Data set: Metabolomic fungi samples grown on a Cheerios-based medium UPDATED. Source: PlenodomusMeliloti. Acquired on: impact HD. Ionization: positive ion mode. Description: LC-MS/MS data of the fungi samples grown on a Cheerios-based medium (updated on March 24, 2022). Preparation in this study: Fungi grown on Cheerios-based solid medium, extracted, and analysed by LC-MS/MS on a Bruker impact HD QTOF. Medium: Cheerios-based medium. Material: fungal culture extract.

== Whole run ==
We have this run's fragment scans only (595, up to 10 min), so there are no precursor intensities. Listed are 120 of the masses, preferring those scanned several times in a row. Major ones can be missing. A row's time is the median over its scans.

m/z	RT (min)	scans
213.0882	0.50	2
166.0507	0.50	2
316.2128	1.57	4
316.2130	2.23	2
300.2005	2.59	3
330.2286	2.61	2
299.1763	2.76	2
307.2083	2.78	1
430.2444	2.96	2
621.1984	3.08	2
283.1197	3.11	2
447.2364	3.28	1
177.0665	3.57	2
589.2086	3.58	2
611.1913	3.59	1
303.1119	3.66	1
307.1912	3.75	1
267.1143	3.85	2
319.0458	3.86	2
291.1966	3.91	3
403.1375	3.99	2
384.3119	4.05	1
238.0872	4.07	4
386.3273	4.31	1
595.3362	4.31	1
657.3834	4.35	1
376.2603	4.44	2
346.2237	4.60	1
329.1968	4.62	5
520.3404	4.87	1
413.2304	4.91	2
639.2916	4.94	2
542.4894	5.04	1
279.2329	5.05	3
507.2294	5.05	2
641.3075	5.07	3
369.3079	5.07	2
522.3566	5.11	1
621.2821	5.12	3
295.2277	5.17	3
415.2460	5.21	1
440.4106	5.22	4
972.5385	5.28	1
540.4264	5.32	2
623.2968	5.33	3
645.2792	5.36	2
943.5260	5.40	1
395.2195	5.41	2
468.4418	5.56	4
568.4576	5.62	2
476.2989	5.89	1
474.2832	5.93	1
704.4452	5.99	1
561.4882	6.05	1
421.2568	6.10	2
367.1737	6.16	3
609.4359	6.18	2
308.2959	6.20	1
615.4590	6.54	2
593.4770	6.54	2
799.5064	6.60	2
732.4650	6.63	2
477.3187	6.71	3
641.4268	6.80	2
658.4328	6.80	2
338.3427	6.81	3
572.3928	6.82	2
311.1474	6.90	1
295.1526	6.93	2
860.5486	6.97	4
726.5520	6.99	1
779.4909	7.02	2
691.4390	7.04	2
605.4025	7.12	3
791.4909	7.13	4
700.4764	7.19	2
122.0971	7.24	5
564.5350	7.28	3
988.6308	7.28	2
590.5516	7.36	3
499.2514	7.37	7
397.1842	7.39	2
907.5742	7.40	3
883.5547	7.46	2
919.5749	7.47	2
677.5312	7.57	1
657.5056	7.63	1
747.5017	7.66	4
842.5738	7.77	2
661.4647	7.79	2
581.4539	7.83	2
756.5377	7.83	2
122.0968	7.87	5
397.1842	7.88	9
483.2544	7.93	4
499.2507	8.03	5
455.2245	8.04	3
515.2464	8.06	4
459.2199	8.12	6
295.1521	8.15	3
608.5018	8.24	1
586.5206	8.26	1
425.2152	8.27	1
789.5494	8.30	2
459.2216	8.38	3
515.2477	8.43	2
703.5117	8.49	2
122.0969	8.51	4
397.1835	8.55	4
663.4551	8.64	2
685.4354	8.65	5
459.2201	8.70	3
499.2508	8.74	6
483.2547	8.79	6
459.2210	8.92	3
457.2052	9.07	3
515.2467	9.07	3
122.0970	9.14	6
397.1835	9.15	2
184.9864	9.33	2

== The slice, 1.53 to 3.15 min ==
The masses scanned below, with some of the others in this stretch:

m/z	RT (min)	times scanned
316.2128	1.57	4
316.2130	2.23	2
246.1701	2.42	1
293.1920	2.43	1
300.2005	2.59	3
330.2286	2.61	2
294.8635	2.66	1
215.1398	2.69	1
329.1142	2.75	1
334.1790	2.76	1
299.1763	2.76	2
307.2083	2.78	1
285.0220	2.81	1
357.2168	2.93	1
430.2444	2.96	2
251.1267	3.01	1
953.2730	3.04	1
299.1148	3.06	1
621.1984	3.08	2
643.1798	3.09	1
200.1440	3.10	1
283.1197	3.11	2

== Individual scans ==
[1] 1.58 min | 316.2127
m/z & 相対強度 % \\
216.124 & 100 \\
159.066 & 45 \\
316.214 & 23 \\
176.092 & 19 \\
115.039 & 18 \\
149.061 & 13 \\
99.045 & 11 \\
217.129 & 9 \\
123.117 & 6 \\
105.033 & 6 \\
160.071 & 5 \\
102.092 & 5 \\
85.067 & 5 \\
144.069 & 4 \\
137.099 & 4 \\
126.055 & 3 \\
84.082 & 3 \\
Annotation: [M+H]+ of C16H29NO5; best candidate, uncertain: COC(=O)CCC(=O)OCCN1C(C)(C)CC(O)CC1(C)C. Estimated probability 0.50.
Ranked candidates for C16H29NO5 [M+H]+:
COC(=O)CCC(=O)OCCN1C(C)(C)CC(O)CC1(C)C 0.50
C=C(CC(=O)OC)OOCCN1C(C)(C)CC(O)CC1(C)C 0.06
COC(=O)CCC(=O)OCCN1C(C)(C)CCC(O)C1(C)C 0.03
none of these 0.41
Assigned peaks:
316.214 C16H30NO5+ (precursor)
216.124 C10H18NO4+
176.092 C7H14NO4+
159.066 C7H11O4+
149.061 C9H9O2+
123.117 C9H15+
115.039 C5H7O3+
105.033 C7H5O+
102.092 C5H12NO+
99.045 C5H7O2+

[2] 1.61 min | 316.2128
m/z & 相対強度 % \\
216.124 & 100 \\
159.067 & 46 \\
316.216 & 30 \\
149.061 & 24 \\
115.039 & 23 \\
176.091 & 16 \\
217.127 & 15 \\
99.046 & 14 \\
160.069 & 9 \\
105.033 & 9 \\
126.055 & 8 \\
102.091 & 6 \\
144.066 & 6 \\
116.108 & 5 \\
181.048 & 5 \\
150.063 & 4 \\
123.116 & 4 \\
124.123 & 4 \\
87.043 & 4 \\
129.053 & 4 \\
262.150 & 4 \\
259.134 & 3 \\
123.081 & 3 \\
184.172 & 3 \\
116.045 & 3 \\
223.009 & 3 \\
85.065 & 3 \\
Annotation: Tentatively COC(=O)CCC(=O)OCCN1C(C)(C)CC(O)CC1(C)C or a related isomer (C16H29NO5, [M+H]+). Estimated probability 0.52.
Ranked candidates for C16H29NO5 [M+H]+:
COC(=O)CCC(=O)OCCN1C(C)(C)CC(O)CC1(C)C 0.41
C=C(CC(=O)OC)OOCCN1C(C)(C)CC(O)CC1(C)C 0.07
COC(=O)CCC(=O)OCCN1C(C)(C)CCC(O)C1(C)C 0.05
none of these 0.47
Assigned peaks:
316.216 C16H30NO5+ (precursor)
216.124 C10H18NO4+
176.091 C7H14NO4+
159.067 C7H11O4+
149.061 C9H9O2+
144.066 C6H10NO3+
126.055 C6H8NO2+
116.108 C6H14NO+
115.039 C5H7O3+
105.033 C7H5O+
102.091 C5H12NO+

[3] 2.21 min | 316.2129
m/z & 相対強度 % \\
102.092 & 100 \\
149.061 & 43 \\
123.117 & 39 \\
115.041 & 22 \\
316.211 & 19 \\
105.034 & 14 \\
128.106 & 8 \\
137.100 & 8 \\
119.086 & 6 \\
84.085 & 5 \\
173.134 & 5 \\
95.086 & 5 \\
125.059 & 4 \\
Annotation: Ion C16H30NO5+, likely [M+H]+ of C16H29NO5; structure open. Estimated probability 0.88. Likely class: Fatty Acyls.
Ranked candidates for C16H29NO5 [M+H]+:
COC(=O)CCC(=O)OCCN1C(C)(C)CC(O)CC1(C)C 0.21
COC(=O)CCC(=O)OC1CC(C)(C)N(CCO)C(C)(C)C1 (in silico) 0.06
none of these 0.73
Assigned peaks:
316.211 C16H30NO5+ (precursor)
173.134 C13H17+
149.061 C9H9O2+
123.117 C9H15+
119.086 C9H11+
115.041 C5H7O3+
105.034 C7H5O+
102.092 C5H12NO+
95.086 C7H11+

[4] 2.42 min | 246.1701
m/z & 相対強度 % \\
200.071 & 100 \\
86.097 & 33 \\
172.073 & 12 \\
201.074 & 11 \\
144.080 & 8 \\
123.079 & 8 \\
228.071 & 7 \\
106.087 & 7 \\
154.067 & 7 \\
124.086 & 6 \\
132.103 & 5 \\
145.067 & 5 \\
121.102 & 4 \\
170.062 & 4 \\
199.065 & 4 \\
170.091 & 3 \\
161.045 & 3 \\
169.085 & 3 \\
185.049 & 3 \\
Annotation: Ion formula probably C12H24NO4+. Some main peaks are unassigned, so the spectrum may be mixed.

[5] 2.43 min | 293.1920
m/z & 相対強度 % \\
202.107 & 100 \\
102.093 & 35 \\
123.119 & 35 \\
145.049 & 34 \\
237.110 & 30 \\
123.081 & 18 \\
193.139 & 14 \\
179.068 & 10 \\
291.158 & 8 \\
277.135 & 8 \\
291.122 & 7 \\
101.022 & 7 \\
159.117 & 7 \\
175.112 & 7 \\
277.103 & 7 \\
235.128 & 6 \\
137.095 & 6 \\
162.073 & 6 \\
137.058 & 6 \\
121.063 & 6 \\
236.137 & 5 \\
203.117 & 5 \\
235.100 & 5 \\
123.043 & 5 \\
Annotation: By mass alone: 159.117 C12H15+, 102.093 C5H12NO+. No formula scored well. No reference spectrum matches.

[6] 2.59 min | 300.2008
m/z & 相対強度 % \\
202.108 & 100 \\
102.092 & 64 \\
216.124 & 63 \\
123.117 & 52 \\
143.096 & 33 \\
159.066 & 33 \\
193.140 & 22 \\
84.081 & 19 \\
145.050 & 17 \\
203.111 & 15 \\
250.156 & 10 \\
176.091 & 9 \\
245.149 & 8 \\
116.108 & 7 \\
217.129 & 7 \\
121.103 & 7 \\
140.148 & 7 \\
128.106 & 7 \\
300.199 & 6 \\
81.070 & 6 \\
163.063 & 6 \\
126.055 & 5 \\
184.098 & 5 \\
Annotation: Ion formula probably C12H30NO7+. This spectrum alone may not be enough to confirm it. Estimated probability 0.54.
Assigned peaks:
216.124 C10H18NO4+
202.108 C9H16NO4+
184.098 C9H14NO3+
159.066 C7H11O4+
145.050 C6H9O4+
123.117 C9H15+
121.103 C9H13+
81.070 C6H9+

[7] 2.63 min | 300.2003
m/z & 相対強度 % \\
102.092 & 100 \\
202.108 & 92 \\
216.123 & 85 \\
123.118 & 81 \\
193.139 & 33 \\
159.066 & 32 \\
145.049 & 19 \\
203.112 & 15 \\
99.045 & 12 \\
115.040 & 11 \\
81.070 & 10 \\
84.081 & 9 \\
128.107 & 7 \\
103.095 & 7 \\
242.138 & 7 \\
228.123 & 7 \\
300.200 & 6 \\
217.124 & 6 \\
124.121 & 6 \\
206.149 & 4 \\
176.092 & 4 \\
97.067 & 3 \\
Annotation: Reads as magnesium adduct ion (MgC12H31NO4Na+). Estimated probability 0.56.

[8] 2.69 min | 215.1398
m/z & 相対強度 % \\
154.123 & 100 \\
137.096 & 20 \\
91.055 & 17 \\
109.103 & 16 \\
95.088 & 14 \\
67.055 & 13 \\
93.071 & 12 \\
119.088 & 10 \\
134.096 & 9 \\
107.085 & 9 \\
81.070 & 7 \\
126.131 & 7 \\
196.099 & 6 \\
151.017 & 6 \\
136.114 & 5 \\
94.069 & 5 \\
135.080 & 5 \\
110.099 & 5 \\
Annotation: Ion formula probably C10H19N2O3+. Estimated probability 0.63.
Ranked candidates for C10H18N2O3 [M+H]+:
2-[1-[(carbamoylamino)methyl]cyclohexyl]acetic acid, NC(=O)NCC1(CC(=O)O)CCCCC1 0.23
none of these 0.77
Assigned peaks:
154.123 C9H16NO+ loss of CH3NO2
137.096 C9H13O+ loss of CH6N2O2
134.096 C9H12N+
109.103 C8H13+
93.071 C7H9+
91.055 C7H7+
81.070 C6H9+
67.055 C5H7+

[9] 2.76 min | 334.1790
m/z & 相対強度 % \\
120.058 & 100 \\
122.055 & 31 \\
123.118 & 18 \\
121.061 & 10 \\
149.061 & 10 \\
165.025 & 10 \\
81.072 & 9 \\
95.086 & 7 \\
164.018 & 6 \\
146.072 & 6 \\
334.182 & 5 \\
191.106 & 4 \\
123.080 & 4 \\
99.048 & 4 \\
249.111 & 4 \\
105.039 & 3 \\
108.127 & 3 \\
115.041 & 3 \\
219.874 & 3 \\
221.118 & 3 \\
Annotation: By mass alone: 123.118 C9H15+, 95.086 C7H11+. No formula scored well. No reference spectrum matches.

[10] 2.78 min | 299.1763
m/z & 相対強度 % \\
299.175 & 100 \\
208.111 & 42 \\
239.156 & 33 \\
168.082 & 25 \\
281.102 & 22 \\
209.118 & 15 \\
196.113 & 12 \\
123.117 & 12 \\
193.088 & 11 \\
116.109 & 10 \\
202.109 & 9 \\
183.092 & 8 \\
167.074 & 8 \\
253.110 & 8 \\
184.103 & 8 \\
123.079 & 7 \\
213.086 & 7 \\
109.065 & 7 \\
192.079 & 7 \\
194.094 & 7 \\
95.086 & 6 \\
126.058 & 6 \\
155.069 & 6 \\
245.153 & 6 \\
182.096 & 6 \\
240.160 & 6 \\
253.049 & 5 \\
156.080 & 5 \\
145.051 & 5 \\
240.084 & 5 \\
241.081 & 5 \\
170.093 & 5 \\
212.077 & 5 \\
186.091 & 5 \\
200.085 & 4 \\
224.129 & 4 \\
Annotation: The ion is C18H23N2O2+.

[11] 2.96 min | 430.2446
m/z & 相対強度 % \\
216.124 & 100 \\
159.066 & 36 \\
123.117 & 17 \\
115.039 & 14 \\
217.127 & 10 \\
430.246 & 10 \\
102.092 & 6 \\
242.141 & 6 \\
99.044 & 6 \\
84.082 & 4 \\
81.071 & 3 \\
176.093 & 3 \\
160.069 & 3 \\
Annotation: [M+H]+ of C21H35NO8, probably COC(=O)CCC(=O)OCCN1C(C)(C)CC(OC(=O)CCC(=O)OC)CC1(C)C. Estimated probability 0.78. Likely class: Carboxylic acids and derivatives.
Ranked candidates for C21H35NO8 [M+H]+:
COC(=O)CCC(=O)OCCN1C(C)(C)CC(OC(=O)CCC(=O)OC)CC1(C)C 0.78
none of these 0.22
Assigned peaks:
430.246 C21H36NO8+ (precursor)
242.141 C12H20NO4+
216.124 C10H18NO4+
159.066 C7H11O4+
123.117 C9H15+
115.039 C5H7O3+
102.092 C5H12NO+
99.044 C5H7O2+

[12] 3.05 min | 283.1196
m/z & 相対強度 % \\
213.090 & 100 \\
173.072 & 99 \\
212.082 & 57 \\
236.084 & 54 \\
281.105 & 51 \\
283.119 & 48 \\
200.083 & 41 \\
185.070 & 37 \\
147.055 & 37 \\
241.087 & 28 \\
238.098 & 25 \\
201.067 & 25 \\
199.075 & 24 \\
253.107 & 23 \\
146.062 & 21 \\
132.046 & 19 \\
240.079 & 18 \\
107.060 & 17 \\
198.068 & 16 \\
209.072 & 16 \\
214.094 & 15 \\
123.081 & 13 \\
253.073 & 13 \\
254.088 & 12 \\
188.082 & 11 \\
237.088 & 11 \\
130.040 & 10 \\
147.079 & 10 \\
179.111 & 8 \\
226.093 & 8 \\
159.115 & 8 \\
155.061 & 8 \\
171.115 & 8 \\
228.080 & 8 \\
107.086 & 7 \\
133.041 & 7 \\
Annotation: Precursor loses CH3NO to 238.098. Tentative formulas, best first: C15H15N4O2+, score 0.69. If right, neutral C15H14N4O2, [M+H]+. Assuming C15H15N4O2+: assigned ions: 253.073 C13H9N4O2+, 240.079 C13H10N3O2+, 238.098 C14H12N3O+, 236.084 C14H10N3O+, 212.082 C12H10N3O+, 201.067 C11H9N2O2+, 200.083 C11H10N3O+, 188.082 C10H10N3O+, 173.072 C10H9N2O+, 155.061 C10H7N2+, 147.055 C8H7N2O+, 133.041 C7H5N2O+, 132.046 C8H6NO+, 130.040 C7H4N3+, 123.081 C8H11O+, 107.086 C8H11+, 107.060 C6H7N2+. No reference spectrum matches.

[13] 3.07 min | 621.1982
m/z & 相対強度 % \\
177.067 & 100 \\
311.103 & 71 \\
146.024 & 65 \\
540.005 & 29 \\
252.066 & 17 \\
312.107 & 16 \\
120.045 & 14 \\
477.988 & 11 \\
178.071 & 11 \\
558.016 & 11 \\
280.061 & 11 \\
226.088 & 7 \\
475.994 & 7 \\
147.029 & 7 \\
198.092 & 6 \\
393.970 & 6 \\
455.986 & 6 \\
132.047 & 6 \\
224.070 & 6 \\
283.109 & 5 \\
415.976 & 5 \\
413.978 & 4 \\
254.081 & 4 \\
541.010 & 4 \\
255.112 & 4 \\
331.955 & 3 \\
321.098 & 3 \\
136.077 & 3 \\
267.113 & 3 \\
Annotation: Ion formula probably C34H29N4O8+. Estimated probability 0.75.
Assigned peaks:
311.103 C17H15N2O4+
283.109 C16H15N2O3+
280.061 C16H10NO4+
252.066 C15H10NO3+
226.088 C14H12NO2+
198.092 C13H12NO+
177.067 C9H9N2O2+
120.045 C7H6NO+

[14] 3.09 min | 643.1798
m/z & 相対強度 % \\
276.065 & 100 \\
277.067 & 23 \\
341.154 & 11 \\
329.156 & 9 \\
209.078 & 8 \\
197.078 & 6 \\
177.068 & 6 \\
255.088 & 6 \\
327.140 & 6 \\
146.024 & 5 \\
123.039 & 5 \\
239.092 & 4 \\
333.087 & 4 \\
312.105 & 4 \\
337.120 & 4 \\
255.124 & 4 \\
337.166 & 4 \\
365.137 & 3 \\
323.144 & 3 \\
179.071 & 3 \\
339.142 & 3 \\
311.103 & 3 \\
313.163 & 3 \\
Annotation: Ion formula probably C34H28N4NaO8+. Another ion of the same compound would help confirm this. Estimated probability 0.73.
Assigned peaks:
329.156 C23H21O2+
327.140 C23H19O2+
197.078 C5H13N2O6+

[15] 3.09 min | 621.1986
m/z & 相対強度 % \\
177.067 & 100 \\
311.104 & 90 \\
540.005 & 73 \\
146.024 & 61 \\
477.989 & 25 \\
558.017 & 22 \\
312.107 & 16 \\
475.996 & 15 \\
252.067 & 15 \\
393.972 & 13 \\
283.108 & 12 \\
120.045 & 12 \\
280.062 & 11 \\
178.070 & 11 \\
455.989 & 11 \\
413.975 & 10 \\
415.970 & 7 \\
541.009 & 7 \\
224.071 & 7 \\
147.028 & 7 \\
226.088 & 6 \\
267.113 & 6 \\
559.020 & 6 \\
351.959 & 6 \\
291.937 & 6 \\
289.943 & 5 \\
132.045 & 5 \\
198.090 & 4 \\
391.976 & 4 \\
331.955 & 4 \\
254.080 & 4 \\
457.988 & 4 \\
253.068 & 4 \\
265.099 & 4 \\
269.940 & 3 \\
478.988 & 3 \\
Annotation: Ion formula probably C34H29N4O8+. Estimated probability 0.75.
Assigned peaks:
311.104 C17H15N2O4+
283.108 C16H15N2O3+
280.062 C16H10NO4+
267.113 C16H15N2O2+
252.067 C15H10NO3+
226.088 C14H12NO2+
224.071 C14H10NO2+
177.067 C9H9N2O2+
132.045 C8H6NO+
120.045 C7H6NO+

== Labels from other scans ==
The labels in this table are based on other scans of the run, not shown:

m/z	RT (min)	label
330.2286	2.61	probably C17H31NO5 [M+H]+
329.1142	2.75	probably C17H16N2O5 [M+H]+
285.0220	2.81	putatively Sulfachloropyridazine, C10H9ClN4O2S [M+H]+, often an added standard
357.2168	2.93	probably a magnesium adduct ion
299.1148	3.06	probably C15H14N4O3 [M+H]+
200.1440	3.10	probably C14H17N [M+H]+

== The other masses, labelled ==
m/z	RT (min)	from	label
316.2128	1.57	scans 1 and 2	tentatively COC(=O)CCC(=O)OCCN1C(C)(C)CC(O)CC1(C)C, C16H29NO5 [M+H]+, usually a lab contaminant
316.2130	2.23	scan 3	probably C16H29NO5 [M+H]+
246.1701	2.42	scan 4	tentatively C12H24NO4+ (the spectrum may be mixed)
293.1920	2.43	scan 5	unknown
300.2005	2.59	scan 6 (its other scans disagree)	tentatively C12H30NO7+
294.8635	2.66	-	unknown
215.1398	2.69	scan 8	tentatively C10H19N2O3+
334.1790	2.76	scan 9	unknown
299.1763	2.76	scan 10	probably C18H23N2O2+
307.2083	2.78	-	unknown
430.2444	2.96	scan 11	likely COC(=O)CCC(=O)OCCN1C(C)(C)CC(OC(=O)CCC(=O)OC)CC1(C)C, C21H35NO8 [M+H]+, usually a lab contaminant
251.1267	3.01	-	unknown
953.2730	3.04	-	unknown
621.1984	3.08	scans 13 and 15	tentatively C34H29N4O8+
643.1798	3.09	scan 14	tentatively C34H28N4NaO8+
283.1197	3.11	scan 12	unknown